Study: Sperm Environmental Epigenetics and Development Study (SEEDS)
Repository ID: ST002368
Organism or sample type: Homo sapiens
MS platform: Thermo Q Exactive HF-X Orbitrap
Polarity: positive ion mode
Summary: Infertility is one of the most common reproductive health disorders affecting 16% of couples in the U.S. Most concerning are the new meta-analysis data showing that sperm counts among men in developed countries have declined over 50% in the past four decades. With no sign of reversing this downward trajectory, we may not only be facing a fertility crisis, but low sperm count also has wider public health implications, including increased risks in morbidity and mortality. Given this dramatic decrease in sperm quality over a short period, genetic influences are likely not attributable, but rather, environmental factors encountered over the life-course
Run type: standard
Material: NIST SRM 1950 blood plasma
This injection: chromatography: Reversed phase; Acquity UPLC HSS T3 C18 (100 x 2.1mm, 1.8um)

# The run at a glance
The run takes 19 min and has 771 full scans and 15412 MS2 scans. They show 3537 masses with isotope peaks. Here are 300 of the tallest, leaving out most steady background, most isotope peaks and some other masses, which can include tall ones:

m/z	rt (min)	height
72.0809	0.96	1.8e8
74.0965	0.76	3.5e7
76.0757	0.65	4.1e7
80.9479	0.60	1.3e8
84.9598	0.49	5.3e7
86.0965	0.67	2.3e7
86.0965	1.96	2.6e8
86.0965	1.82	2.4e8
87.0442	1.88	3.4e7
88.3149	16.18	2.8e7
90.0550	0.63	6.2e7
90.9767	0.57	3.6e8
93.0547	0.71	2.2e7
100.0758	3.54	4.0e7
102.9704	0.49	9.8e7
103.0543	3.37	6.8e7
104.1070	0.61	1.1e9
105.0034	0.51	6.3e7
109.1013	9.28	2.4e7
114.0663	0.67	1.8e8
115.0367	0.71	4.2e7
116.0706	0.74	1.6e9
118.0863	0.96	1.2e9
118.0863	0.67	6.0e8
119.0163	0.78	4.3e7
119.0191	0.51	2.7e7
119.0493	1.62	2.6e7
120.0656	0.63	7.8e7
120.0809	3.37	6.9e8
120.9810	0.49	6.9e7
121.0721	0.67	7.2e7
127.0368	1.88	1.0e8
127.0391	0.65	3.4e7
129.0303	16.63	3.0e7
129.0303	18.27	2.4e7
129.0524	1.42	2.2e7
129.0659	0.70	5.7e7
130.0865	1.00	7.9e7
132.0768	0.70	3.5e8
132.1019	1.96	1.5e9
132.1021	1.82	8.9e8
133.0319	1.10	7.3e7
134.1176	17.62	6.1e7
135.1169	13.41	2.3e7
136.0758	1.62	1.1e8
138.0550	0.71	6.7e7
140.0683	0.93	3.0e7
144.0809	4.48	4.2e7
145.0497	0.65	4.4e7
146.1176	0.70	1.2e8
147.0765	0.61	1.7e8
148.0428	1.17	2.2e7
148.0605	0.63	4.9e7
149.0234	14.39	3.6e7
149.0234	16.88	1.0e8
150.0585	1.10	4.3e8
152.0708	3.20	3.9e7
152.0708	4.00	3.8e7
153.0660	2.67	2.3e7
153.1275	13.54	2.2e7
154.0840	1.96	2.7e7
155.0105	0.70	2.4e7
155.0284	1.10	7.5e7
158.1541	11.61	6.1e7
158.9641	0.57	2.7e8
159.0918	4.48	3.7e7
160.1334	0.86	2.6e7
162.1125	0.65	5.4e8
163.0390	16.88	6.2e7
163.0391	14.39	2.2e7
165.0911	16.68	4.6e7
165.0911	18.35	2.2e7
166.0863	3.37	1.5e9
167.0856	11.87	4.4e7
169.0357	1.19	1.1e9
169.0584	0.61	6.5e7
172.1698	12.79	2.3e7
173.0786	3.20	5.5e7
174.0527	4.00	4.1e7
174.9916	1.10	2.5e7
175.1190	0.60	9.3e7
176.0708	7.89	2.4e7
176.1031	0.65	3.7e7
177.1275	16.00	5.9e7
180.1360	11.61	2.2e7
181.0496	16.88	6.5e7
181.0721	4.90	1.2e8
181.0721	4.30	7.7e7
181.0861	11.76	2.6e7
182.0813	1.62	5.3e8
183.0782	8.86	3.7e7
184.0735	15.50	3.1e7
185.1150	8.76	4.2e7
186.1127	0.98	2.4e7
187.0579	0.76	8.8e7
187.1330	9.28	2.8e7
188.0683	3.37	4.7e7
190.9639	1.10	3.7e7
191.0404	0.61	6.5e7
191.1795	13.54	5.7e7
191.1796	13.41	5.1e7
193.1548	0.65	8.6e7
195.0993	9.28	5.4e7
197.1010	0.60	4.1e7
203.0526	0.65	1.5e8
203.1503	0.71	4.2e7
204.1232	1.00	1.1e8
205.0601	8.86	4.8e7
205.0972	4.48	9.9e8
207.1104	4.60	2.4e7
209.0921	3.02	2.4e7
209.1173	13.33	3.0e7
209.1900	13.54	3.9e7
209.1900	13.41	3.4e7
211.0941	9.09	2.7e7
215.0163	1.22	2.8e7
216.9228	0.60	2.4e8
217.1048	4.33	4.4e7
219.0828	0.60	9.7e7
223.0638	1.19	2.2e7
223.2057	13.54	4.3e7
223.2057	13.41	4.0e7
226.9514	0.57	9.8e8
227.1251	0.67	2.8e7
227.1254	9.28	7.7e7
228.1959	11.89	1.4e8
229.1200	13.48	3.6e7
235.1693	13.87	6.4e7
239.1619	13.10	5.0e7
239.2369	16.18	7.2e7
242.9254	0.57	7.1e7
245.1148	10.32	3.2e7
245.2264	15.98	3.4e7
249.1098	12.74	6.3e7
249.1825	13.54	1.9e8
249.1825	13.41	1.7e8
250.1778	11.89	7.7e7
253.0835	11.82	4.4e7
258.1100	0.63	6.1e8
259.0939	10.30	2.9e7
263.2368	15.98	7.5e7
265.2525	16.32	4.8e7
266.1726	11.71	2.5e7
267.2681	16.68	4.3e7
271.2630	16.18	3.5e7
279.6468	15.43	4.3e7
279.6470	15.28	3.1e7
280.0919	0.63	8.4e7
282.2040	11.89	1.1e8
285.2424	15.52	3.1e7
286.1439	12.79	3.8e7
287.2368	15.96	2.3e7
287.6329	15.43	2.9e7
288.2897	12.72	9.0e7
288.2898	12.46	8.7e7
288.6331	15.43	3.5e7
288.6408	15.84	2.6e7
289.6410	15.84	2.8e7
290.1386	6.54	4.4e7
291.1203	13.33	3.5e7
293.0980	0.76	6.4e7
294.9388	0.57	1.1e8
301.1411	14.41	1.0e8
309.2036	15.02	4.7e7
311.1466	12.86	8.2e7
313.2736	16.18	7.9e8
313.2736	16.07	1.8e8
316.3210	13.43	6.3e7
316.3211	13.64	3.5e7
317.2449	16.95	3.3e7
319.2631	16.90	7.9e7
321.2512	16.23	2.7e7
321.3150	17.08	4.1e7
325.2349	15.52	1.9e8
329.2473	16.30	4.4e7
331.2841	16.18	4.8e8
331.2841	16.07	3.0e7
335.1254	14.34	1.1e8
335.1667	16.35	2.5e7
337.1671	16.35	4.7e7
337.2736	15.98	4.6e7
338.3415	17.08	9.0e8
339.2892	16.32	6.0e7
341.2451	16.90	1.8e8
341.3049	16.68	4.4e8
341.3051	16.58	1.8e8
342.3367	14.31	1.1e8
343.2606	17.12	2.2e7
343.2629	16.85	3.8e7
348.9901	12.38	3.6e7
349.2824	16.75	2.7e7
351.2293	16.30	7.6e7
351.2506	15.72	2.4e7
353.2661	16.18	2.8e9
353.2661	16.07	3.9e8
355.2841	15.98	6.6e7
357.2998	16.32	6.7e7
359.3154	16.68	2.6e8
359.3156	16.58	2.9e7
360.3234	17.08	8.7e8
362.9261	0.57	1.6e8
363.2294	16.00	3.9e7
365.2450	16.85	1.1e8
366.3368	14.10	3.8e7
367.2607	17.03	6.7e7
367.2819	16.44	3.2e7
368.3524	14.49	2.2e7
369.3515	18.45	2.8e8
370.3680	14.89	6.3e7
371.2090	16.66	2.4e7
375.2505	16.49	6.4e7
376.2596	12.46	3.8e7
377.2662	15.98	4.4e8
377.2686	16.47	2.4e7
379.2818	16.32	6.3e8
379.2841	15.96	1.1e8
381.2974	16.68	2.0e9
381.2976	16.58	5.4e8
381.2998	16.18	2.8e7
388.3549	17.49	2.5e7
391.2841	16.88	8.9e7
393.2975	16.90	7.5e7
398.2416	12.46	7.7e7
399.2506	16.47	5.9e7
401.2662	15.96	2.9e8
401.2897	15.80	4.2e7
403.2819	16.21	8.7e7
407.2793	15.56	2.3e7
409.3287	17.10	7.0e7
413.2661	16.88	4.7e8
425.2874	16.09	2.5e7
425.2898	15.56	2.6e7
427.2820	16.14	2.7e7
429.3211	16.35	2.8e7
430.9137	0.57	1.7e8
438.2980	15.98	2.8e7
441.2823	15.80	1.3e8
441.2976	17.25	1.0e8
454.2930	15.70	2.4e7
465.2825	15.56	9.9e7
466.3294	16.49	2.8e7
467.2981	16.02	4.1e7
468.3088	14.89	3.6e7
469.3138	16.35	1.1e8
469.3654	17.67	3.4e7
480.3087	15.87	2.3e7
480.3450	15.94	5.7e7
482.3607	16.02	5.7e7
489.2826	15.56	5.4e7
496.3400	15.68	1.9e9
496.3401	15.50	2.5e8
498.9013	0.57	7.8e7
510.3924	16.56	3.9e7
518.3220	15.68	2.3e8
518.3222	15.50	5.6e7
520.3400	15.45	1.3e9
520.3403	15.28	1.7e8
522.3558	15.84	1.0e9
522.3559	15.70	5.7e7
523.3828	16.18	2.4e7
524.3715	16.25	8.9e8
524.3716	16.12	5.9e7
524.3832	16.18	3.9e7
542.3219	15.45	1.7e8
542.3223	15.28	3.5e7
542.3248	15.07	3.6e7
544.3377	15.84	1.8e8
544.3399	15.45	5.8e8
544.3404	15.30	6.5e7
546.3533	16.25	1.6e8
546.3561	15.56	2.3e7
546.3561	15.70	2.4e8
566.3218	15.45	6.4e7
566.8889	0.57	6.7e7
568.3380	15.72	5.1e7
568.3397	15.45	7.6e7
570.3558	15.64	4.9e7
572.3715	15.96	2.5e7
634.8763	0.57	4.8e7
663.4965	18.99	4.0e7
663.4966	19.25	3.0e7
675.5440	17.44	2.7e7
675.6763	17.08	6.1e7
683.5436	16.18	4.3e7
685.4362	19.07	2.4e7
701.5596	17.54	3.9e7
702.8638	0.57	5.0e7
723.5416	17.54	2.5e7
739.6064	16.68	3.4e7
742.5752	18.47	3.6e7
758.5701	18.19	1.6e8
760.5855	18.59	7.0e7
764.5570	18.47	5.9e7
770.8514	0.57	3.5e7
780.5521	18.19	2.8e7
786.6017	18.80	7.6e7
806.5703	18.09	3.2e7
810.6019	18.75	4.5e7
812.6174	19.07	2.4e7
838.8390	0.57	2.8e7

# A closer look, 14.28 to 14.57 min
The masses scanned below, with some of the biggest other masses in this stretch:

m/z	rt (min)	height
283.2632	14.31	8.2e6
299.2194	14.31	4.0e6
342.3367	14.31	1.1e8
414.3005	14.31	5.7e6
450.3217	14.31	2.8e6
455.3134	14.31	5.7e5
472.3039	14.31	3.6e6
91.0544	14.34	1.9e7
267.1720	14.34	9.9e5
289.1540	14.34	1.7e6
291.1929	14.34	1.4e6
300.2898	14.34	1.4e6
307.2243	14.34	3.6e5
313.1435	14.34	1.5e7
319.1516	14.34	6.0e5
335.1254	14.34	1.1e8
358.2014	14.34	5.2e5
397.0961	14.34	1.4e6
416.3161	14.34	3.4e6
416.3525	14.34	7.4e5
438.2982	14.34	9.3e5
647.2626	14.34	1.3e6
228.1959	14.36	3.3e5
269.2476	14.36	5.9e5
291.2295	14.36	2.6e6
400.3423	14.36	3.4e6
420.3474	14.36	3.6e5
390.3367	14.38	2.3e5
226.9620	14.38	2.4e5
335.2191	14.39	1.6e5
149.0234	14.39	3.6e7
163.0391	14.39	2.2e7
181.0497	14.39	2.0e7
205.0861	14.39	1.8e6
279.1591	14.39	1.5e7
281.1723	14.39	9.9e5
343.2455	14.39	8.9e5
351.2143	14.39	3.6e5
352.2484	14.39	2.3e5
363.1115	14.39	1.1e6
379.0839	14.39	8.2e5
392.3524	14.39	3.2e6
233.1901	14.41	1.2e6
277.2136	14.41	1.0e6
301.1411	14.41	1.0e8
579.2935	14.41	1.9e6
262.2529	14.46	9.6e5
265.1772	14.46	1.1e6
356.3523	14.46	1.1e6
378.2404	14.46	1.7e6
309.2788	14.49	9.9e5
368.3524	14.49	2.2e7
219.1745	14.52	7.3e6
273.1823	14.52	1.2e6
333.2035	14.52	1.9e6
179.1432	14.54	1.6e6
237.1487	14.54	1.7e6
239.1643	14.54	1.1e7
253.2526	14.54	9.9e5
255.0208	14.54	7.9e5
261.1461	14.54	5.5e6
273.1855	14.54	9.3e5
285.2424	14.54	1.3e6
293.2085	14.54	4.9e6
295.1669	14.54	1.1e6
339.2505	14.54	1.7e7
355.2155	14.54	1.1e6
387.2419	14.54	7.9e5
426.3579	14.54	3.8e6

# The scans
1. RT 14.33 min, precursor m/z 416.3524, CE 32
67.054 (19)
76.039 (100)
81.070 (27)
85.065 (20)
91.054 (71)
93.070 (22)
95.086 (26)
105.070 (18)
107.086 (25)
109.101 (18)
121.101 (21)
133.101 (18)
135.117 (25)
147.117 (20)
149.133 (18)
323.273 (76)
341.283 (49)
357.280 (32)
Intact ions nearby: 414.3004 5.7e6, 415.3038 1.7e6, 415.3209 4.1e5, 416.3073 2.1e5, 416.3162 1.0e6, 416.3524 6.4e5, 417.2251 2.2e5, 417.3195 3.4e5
Likely formula C27H45NO2 ([M+H]+, ion C27H46NO2+). The spectrum may be mixed.
Annotated peaks: m/z 67.054 C5H7+; m/z 76.039 C2H6NO2+; m/z 81.070 C6H9+; m/z 85.065 C5H9O+; m/z 91.054 C7H7+; m/z 93.070 C7H9+; m/z 95.086 C7H11+; m/z 105.070 C8H9+; m/z 107.086 C8H11+; m/z 109.101 C8H13+; m/z 121.101 C9H13+; m/z 133.101 C10H13+; m/z 135.117 C10H15+; m/z 147.117 C11H15+; m/z 149.133 C11H17+; m/z 323.273 C24H35+; m/z 341.283 C24H37O+ loss of C3H9NO; m/z 357.280 C24H37O2+ loss of C3H9N

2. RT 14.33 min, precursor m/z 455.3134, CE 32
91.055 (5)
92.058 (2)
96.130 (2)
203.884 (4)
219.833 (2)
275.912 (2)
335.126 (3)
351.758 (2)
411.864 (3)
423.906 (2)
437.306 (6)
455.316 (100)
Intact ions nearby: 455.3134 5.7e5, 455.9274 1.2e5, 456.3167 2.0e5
Composition C27H44NaO4+; not identified further. This ion alone may not settle the call.

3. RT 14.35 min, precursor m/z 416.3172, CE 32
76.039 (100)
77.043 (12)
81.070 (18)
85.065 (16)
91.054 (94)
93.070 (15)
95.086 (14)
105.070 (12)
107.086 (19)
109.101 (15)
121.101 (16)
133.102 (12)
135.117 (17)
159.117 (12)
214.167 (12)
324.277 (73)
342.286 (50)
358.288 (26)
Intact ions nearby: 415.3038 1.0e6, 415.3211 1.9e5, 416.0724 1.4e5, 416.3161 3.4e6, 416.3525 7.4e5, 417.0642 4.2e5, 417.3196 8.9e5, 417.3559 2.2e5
Likely formula C26H41NO3 ([M+H]+, ion C26H42NO3+).
Annotated peaks: m/z 76.039 C2H6NO2+; m/z 81.070 C6H9+; m/z 85.065 C5H9O+; m/z 91.054 C7H7+; m/z 93.070 C7H9+; m/z 95.086 C7H11+; m/z 105.070 C8H9+; m/z 107.086 C8H11+; m/z 109.101 C8H13+; m/z 121.101 C9H13+; m/z 133.102 C10H13+; m/z 135.117 C10H15+; m/z 159.117 C12H15+; m/z 358.288 C24H38O2+•

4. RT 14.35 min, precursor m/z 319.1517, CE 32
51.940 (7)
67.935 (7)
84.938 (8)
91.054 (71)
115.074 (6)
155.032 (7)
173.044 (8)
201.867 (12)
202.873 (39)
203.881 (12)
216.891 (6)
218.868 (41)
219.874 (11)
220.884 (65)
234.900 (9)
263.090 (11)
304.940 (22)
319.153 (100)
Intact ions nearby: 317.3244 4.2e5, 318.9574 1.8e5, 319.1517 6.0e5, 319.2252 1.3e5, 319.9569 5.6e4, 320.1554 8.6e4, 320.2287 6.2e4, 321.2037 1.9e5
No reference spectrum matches. No formula scored well. Neutral losses: C4H8 to 263.090. Fragments with one fitting formula: 91.054 C7H7+. Commonly read as 91.054 (benzyl or tropylium), though other structures fit.

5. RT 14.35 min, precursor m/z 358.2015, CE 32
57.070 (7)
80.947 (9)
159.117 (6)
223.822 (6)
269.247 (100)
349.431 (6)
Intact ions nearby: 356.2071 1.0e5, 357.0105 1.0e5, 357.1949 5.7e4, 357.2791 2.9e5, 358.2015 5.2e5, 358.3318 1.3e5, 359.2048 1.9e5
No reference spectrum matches. No formula scored well. Fragments with one fitting formula: 159.117 C12H15+, 57.070 C4H9+.

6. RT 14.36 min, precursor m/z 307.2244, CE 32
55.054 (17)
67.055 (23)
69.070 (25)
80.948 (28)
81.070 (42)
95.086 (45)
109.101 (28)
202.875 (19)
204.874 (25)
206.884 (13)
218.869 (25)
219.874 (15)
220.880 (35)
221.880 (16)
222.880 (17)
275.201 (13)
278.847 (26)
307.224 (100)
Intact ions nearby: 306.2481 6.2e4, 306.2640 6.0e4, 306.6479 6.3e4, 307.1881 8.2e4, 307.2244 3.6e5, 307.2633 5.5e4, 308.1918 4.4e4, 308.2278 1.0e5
Composition C17H32NaO3+; not identified further. This ion alone may not settle the call.

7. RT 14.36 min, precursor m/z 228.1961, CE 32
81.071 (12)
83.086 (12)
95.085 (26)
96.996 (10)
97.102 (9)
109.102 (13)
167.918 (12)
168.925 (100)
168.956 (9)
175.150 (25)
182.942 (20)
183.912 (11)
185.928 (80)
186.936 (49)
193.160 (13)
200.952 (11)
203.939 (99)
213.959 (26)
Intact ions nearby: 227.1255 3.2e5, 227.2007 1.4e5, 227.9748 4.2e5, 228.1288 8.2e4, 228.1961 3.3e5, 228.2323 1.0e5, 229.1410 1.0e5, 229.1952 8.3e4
Tentative composition C13H26NO2+. The call may need more than this one scan. Some main peaks are unassigned, so the spectrum may be mixed. The spectrum may be mixed.

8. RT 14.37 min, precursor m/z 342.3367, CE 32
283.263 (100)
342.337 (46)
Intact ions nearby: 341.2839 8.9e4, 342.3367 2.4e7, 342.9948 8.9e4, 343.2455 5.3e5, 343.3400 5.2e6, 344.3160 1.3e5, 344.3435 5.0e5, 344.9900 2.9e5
Tentatively hexadecanoylcholine, CCCCCCCCCCCCCCCC(=O)OCC[N+](C)(C)C or a related isomer (C21H44NO2, [M]+).
Annotated peaks: m/z 283.263 C18H35O2+ loss of C3H9N; m/z 342.337 C21H44NO2+ (precursor)
Candidates for C21H44NO2 [M]+, with the chance of each: hexadecanoylcholine, CCCCCCCCCCCCCCCC(=O)OCC[N+](C)(C)C (0.42); other (0.58)

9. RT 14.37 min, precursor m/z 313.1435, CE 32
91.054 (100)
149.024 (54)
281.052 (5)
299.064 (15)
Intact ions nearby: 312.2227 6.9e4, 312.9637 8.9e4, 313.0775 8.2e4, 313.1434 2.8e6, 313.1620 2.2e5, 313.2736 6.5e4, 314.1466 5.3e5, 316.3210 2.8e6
Likely Benzyl butyl phthalate, CCCCOC(=O)c1ccccc1C(=O)OCc1ccccc1 or a close isomer (C19H20O4, [M+H]+). Class: Benzene and substituted derivatives.
Annotated peaks: m/z 91.054 C7H7+; m/z 149.024 C8H5O3+

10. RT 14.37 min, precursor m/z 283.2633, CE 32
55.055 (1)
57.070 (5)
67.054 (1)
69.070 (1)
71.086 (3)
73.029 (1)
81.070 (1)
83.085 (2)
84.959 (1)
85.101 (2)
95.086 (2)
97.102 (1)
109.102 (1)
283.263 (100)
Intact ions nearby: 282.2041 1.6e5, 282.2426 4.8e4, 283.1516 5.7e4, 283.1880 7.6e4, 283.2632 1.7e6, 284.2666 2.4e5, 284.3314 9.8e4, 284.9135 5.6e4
Elutes with scan 8, whose fragments include this mass, so it may be a piece broken off in the ion source. Without that clue: Composition C18H35O2+; not identified further.
Annotated peaks: m/z 55.055 C4H7+; m/z 57.070 C4H9+; m/z 67.054 C5H7+; m/z 69.070 C5H9+; m/z 71.086 C5H11+; m/z 73.029 C3H5O2+; m/z 81.070 C6H9+; m/z 83.085 C6H11+; m/z 85.101 C6H13+; m/z 95.086 C7H11+; m/z 97.102 C7H13+; m/z 109.102 C8H13+; m/z 283.263 C18H35O2+ (precursor)

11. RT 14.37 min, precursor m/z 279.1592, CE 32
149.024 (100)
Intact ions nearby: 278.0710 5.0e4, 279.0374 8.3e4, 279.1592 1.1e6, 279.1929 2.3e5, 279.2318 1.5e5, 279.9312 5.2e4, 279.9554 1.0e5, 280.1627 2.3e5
Tentatively Dibutyl phthalate, CCCCOC(=O)c1ccccc1C(=O)OCCCC or a related isomer (C16H22O4, [M+H]+).
Annotated peaks: m/z 149.024 C8H5O3+
Candidates for C16H22O4 [M+H]+, with the chance of each: Dibutyl phthalate, CCCCOC(=O)c1ccccc1C(=O)OCCCC (0.49); Octyl hydrogen phthalate, CCCCCCCCOC(=O)c1ccccc1C(=O)O (0.05); Butyl isobutyl phthalate, CCCCOC(=O)c1ccccc1C(=O)OCC(C)C (0.04); Diisobutyl phthalate, CC(C)COC(=O)c1ccccc1C(=O)OCC(C)C (0.03); other (0.39)

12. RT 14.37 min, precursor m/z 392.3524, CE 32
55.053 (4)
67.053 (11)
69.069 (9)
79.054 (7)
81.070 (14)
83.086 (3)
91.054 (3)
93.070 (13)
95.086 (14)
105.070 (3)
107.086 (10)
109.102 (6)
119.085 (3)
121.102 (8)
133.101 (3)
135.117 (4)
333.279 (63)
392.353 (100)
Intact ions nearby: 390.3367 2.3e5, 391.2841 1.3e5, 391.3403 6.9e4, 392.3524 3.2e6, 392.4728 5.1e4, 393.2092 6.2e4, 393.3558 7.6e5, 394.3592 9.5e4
Probably FA 20:3 ester of choline, C25H46NO2, as [M]+.
Annotated peaks: m/z 55.053 C4H7+; m/z 79.054 C6H7+; m/z 81.070 C6H9+; m/z 83.086 C6H11+; m/z 91.054 C7H7+; m/z 93.070 C7H9+; m/z 95.086 C7H11+; m/z 105.070 C8H9+; m/z 107.086 C8H11+; m/z 109.102 C8H13+; m/z 119.085 C9H11+; m/z 121.102 C9H13+; m/z 133.101 C10H13+; m/z 135.117 C10H15+; m/z 333.279 C22H37O2+ loss of C3H9N; m/z 392.353 C25H46NO2+ (precursor)

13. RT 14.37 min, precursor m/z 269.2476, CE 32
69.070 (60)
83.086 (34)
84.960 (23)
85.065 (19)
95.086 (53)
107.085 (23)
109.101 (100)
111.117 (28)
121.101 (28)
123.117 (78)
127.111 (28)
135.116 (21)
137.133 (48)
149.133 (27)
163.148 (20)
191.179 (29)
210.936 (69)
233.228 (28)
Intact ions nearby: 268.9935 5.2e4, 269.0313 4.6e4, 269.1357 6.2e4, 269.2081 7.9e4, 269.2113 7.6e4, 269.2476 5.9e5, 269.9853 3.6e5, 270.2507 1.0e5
Likely formula C17H32O2 ([M+H]+, ion C17H33O2+). The spectrum may be mixed.
Annotated peaks: m/z 69.070 C5H9+; m/z 83.086 C6H11+; m/z 85.065 C5H9O+; m/z 95.086 C7H11+; m/z 107.085 C8H11+; m/z 109.101 C8H13+; m/z 111.117 C8H15+; m/z 121.101 C9H13+; m/z 123.117 C9H15+; m/z 127.111 C8H15O+; m/z 135.116 C10H15+; m/z 137.133 C10H17+; m/z 191.179 C14H23+
Candidates for C17H32O2 [M+H]+, with the chance of each: CC(O)CC1C(C)(O)CCC2C(C)(C)CCCC21C (0.16); other (0.84)

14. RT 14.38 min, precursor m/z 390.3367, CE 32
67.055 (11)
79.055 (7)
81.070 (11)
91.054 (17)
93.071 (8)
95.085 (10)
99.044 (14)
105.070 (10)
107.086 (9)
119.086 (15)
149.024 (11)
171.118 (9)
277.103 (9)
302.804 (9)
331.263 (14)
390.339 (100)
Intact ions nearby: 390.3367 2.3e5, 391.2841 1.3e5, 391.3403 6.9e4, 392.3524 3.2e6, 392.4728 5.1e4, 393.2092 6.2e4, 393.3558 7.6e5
Likely formula C25H44NO2 ([M]+, ion C25H44NO2+).
Annotated peaks: m/z 67.055 C5H7+; m/z 79.055 C6H7+; m/z 81.070 C6H9+; m/z 91.054 C7H7+; m/z 93.071 C7H9+; m/z 95.085 C7H11+; m/z 99.044 C5H7O2+; m/z 105.070 C8H9+; m/z 107.086 C8H11+; m/z 119.086 C9H11+; m/z 331.263 C22H35O2+ loss of C3H9N; m/z 390.339 C25H44NO2+ (precursor)

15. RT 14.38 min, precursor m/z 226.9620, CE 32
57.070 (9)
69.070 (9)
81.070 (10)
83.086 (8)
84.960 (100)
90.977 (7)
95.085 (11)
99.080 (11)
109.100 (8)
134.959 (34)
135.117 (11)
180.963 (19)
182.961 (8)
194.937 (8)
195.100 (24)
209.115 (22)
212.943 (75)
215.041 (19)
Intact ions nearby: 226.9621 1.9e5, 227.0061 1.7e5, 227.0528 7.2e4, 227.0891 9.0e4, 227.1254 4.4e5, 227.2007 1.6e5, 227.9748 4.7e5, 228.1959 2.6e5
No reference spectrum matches. No formula scored well. The spectrum may be mixed.

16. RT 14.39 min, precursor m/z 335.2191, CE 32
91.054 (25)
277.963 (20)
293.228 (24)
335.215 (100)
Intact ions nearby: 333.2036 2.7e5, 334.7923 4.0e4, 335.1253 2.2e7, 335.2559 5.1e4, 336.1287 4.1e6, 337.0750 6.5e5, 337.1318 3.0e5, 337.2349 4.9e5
Tentative composition C18H32NaO4+. The spectrum may be mixed.

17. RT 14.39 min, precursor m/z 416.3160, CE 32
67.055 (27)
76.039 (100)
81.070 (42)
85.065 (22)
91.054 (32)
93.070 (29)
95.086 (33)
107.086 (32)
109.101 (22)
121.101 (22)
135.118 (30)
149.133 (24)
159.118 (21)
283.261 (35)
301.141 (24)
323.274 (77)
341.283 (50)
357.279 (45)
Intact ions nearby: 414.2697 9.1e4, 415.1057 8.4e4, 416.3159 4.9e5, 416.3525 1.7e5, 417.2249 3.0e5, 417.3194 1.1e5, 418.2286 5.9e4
Composition C26H42NO3+; not identified further.
Annotated peaks: m/z 67.055 C5H7+; m/z 76.039 C2H6NO2+; m/z 81.070 C6H9+; m/z 85.065 C5H9O+; m/z 91.054 C7H7+; m/z 93.070 C7H9+; m/z 95.086 C7H11+; m/z 107.086 C8H11+; m/z 109.101 C8H13+; m/z 121.101 C9H13+; m/z 135.118 C10H15+; m/z 149.133 C11H17+; m/z 159.118 C12H15+; m/z 323.274 C24H35+ loss of C2H7NO3; m/z 341.283 C24H37O+ loss of C2H5NO2; m/z 357.279 C24H37O2+ loss of C2H5NO

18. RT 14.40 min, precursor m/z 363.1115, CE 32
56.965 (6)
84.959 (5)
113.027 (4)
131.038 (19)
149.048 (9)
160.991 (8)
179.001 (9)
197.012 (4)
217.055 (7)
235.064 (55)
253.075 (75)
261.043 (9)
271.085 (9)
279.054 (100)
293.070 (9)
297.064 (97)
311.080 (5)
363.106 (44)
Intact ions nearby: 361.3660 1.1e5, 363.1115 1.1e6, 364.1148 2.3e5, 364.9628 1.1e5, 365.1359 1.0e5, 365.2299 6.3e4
Reads as metal adduct ion.

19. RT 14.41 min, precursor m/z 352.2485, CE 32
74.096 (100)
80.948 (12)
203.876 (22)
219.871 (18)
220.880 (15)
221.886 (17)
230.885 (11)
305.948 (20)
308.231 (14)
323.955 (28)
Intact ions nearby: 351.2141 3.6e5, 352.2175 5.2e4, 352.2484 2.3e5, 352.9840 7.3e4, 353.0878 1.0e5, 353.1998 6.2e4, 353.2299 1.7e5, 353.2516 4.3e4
Tentative composition C20H34NO4+.

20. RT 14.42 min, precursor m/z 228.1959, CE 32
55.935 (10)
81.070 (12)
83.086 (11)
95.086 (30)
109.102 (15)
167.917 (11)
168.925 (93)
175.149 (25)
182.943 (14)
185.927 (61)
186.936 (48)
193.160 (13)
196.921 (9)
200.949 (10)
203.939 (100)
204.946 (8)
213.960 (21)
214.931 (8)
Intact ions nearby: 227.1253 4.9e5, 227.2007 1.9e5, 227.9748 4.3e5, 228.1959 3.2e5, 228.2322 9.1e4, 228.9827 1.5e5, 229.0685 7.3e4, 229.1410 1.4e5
Tentative composition C13H26NO2+. The call may need more than this one scan. Some main peaks are unassigned, so the spectrum may be mixed. The spectrum may be mixed.

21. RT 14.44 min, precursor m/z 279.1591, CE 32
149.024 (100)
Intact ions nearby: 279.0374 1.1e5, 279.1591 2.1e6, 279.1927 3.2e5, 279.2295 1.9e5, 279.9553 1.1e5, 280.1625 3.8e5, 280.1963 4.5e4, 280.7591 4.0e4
Tentatively Dibutyl phthalate, CCCCOC(=O)c1ccccc1C(=O)OCCCC or a related isomer (C16H22O4, [M+H]+).
Annotated peaks: m/z 149.024 C8H5O3+

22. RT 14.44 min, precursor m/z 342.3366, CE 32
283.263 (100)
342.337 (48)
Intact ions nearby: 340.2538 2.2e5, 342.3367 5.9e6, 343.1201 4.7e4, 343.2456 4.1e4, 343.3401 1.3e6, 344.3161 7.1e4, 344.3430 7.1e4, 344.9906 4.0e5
Tentatively hexadecanoylcholine, CCCCCCCCCCCCCCCC(=O)OCC[N+](C)(C)C or a related isomer (C21H44NO2, [M]+). Class: Organonitrogen compounds.
Annotated peaks: m/z 283.263 C18H35O2+ loss of C3H9N; m/z 342.337 C21H44NO2+ (precursor)
Candidates for C21H44NO2 [M]+, with the chance of each: hexadecanoylcholine, CCCCCCCCCCCCCCCC(=O)OCC[N+](C)(C)C (0.42); other (0.58)

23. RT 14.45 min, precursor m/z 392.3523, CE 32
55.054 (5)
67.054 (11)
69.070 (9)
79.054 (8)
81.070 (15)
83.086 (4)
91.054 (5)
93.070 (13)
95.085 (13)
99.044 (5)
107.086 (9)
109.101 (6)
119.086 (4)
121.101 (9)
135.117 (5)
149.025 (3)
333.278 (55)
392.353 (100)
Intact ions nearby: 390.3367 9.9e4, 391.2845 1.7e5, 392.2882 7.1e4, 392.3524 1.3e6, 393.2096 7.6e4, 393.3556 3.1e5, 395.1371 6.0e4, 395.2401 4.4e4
Probably FA 20:3 ester of choline, C25H46NO2, as [M]+.
Annotated peaks: m/z 55.054 C4H7+; m/z 67.054 C5H7+; m/z 69.070 C5H9+; m/z 79.054 C6H7+; m/z 81.070 C6H9+; m/z 83.086 C6H11+; m/z 91.054 C7H7+; m/z 93.070 C7H9+; m/z 95.085 C7H11+; m/z 99.044 C5H7O2+; m/z 107.086 C8H11+; m/z 109.101 C8H13+; m/z 119.086 C9H11+; m/z 121.101 C9H13+; m/z 135.117 C10H15+; m/z 333.278 C22H37O2+ loss of C3H9N; m/z 392.353 C25H46NO2+ (precursor)

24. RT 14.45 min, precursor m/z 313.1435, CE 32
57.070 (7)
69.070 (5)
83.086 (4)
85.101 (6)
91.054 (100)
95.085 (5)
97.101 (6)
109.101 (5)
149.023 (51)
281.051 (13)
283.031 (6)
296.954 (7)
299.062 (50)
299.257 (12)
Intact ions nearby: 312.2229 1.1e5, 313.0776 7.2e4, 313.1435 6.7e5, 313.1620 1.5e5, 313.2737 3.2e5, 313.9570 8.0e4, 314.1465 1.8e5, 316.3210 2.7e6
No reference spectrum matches. No formula scored well. Fragments with one fitting formula: 97.101 C7H13+, 95.085 C7H11+, 91.054 C7H7+, 85.101 C6H13+, 57.070 C4H9+. Commonly read as 91.054 (benzyl or tropylium), though other structures fit.

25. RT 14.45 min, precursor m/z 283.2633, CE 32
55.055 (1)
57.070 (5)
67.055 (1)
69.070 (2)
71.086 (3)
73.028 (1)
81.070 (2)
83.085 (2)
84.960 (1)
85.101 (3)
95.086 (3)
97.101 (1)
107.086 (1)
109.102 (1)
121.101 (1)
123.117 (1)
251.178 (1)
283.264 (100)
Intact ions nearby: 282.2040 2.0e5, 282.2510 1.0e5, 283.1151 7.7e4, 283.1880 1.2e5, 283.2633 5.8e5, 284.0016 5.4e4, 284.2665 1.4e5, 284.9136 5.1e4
Comes out with scan 8, which has this ion among its fragments, so it may be a piece broken off in the ion source. Without that clue: Composition C18H35O2+; not identified further.
Annotated peaks: m/z 55.055 C4H7+; m/z 57.070 C4H9+; m/z 67.055 C5H7+; m/z 69.070 C5H9+; m/z 71.086 C5H11+; m/z 73.028 C3H5O2+; m/z 81.070 C6H9+; m/z 83.085 C6H11+; m/z 85.101 C6H13+; m/z 95.086 C7H11+; m/z 97.101 C7H13+; m/z 107.086 C8H11+; m/z 109.102 C8H13+; m/z 121.101 C9H13+; m/z 123.117 C9H15+; m/z 283.264 C18H35O2+ (precursor)
Candidates for C18H36O3 [M+H-H2O]+, with the chance of each: 2-Hydroxyethyl palmitate, CCCCCCCCCCCCCCCC(=O)OCCO (0.28); other (0.72)

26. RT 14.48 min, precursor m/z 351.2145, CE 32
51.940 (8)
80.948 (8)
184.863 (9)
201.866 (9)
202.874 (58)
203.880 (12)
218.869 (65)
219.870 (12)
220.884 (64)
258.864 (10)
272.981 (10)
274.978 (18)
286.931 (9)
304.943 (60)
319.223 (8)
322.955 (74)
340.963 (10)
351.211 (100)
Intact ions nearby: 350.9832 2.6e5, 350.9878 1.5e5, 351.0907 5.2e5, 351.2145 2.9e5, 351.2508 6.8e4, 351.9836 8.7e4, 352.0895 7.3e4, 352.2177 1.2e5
Composition C18H32NaO5+; not identified further. This ion alone may not settle the call. The spectrum may be mixed.

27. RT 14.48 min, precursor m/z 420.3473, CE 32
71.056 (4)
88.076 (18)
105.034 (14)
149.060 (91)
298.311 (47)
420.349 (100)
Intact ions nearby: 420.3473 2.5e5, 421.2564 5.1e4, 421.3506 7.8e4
Likely formula C26H45NO3 ([M+H]+, ion C26H46NO3+).
Annotated peaks: m/z 88.076 C4H10NO+; m/z 105.034 C7H5O+; m/z 149.060 C9H9O2+; m/z 298.311 C19H40NO+; m/z 420.349 C26H46NO3+ (precursor)
Candidates for C26H45NO3 [M+H]+, with the chance of each: CCCCCCCCCCCCCCCN(CCO)CCOC(=O)c1ccccc1 (in silico) (0.23); other (0.77)

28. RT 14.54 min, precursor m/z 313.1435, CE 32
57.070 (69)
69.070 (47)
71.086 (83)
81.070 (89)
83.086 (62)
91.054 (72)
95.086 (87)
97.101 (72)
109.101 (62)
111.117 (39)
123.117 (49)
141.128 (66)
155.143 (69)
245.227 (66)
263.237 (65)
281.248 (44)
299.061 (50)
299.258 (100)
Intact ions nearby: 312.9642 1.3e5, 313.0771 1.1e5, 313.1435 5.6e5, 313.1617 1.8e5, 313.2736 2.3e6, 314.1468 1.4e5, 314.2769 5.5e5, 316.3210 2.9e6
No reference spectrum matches. No formula scored well. Fragments with one fitting formula: 155.143 C10H19O+, 141.128 C9H17O+, 123.117 C9H15+, 111.117 C8H15+, 109.101 C8H13+, 97.101 C7H13+, 95.086 C7H11+, 91.054 C7H7+, 83.086 C6H11+, 81.070 C6H9+, 71.086 C5H11+, 69.070 C5H9+, 57.070 C4H9+. Commonly read as 91.054 (benzyl or tropylium), though other structures fit. The spectrum may be mixed.

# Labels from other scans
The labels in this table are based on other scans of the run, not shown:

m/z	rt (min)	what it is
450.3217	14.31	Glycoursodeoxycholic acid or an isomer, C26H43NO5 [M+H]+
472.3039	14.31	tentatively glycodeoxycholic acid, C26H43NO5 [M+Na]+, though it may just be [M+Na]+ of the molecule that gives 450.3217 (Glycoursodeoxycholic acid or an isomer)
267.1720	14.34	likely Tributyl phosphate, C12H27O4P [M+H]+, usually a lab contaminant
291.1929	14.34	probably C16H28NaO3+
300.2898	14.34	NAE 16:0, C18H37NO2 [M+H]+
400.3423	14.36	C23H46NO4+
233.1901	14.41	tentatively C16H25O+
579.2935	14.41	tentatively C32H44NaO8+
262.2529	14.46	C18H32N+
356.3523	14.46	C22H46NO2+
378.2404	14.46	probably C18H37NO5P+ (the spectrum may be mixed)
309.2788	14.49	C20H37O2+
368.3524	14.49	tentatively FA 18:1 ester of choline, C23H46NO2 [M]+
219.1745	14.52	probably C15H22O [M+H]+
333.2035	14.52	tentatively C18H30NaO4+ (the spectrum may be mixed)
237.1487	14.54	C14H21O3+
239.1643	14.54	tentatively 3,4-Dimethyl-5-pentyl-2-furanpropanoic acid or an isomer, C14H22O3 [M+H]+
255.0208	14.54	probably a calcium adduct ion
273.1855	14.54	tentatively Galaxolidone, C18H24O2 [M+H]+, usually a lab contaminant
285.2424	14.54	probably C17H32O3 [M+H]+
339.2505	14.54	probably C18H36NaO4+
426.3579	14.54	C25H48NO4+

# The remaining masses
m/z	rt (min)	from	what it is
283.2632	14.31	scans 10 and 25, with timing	C18H35O2+, probably an in-source fragment of the molecule that gives 342.3367 (tentatively hexadecanoylcholine or an isomer)
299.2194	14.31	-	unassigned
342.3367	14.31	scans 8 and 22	tentatively hexadecanoylcholine or an isomer, C21H44NO2 [M]+
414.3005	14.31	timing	probably [M+H-2H2O]+ of the molecule that gives 450.3217 (Glycoursodeoxycholic acid or an isomer)
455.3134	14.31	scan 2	probably C27H44NaO4+
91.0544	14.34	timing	probably an in-source fragment of the molecule that gives 313.1435 (likely Benzyl butyl phthalate or an isomer), usually a lab contaminant
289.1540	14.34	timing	probably [M+Na]+ of the molecule that gives 267.1720 (likely Tributyl phosphate), usually a lab contaminant
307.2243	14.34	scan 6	probably C17H32NaO3+
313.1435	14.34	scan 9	likely Benzyl butyl phthalate or an isomer, C19H20O4 [M+H]+, usually a lab contaminant
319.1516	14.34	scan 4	unassigned
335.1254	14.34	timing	probably [M+Na]+ of the molecule that gives 313.1435 (likely Benzyl butyl phthalate or an isomer), usually a lab contaminant
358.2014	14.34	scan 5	unassigned
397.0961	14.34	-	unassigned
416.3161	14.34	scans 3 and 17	probably C26H41NO3 [M+H]+
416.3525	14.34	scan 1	probably C27H45NO2 [M+H]+ (the spectrum may be mixed)
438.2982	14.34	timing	probably [M+Na]+ of the molecule that gives 416.3161 (C26H41NO3)
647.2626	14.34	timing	probably [2M+Na]+ of the molecule that gives 313.1435 (likely Benzyl butyl phthalate or an isomer), usually a lab contaminant
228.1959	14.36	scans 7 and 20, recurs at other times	tentatively C13H26NO2+ (the spectrum may be mixed) (perhaps background, or a peak's tail)
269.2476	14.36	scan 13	probably C17H32O2 [M+H]+ (the spectrum may be mixed)
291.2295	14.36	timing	probably [M+Na]+ of the molecule that gives 269.2476 (C17H32O2)
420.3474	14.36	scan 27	probably C26H45NO3 [M+H]+
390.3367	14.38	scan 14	probably C25H44NO2 [M]+
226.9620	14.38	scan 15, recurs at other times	unassigned (perhaps background, or a peak's tail)
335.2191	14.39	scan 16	tentatively C18H32NaO4+ (the spectrum may be mixed)
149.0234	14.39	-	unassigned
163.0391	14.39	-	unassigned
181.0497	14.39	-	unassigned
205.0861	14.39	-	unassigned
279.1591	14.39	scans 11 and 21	tentatively Dibutyl phthalate or an isomer, C16H22O4 [M+H]+, usually a lab contaminant
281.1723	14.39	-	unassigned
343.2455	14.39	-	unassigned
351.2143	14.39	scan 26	probably C18H32NaO5+ (the spectrum may be mixed)
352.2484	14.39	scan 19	tentatively C20H34NO4+
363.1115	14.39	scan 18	probably a metal adduct ion
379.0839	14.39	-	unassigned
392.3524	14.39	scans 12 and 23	likely FA 20:3 ester of choline, C25H46NO2 [M]+
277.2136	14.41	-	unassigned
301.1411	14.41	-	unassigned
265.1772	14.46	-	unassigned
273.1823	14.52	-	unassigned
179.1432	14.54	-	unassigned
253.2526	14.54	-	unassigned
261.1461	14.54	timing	probably [M+Na]+ of the molecule that gives 239.1643 (tentatively 3,4-Dimethyl-5-pentyl-2-furanpropanoic acid or an isomer)
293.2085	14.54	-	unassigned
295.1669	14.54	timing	probably [M+Na]+ of the molecule that gives 273.1855 (tentatively Galaxolidone), usually a lab contaminant
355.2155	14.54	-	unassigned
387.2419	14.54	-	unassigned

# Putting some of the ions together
- At 14.31 min, 2 masses probably come from one molecule, Glycoursodeoxycholic acid or an isomer (C26H43NO5): 450.3217 [M+H]+ and 414.3005 [M+H-2H2O]+.
- At 14.31 min, 2 masses probably come from one molecule, tentatively hexadecanoylcholine or an isomer (C21H44NO2): 342.3367 [M]+ and 283.2632 fragment.
- At 14.34 min, 4 masses probably come from one molecule, likely Benzyl butyl phthalate or an isomer (C19H20O4), usually a lab contaminant: 313.1435 [M+H]+, 335.1254 [M+Na]+, 647.2626 [2M+Na]+ and 91.0544 fragment.
- At 14.34 min, 2 masses probably come from one molecule, likely Tributyl phosphate (C12H27O4P), usually a lab contaminant: 267.1720 [M+H]+ and 289.1540 [M+Na]+.
- At 14.34 min, 2 masses probably come from one molecule, C26H41NO3: 416.3161 [M+H]+ and 438.2982 [M+Na]+.
- At 14.36 min, 2 masses probably come from one molecule, C17H32O2: 269.2476 [M+H]+ and 291.2295 [M+Na]+.
- At 14.54 min, 2 masses probably come from one molecule, tentatively 3,4-Dimethyl-5-pentyl-2-furanpropanoic acid or an isomer (C14H22O3): 239.1643 [M+H]+ and 261.1461 [M+Na]+.
- At 14.54 min, 2 masses probably come from one molecule, tentatively Galaxolidone (C18H24O2), usually a lab contaminant: 273.1855 [M+H]+ and 295.1669 [M+Na]+.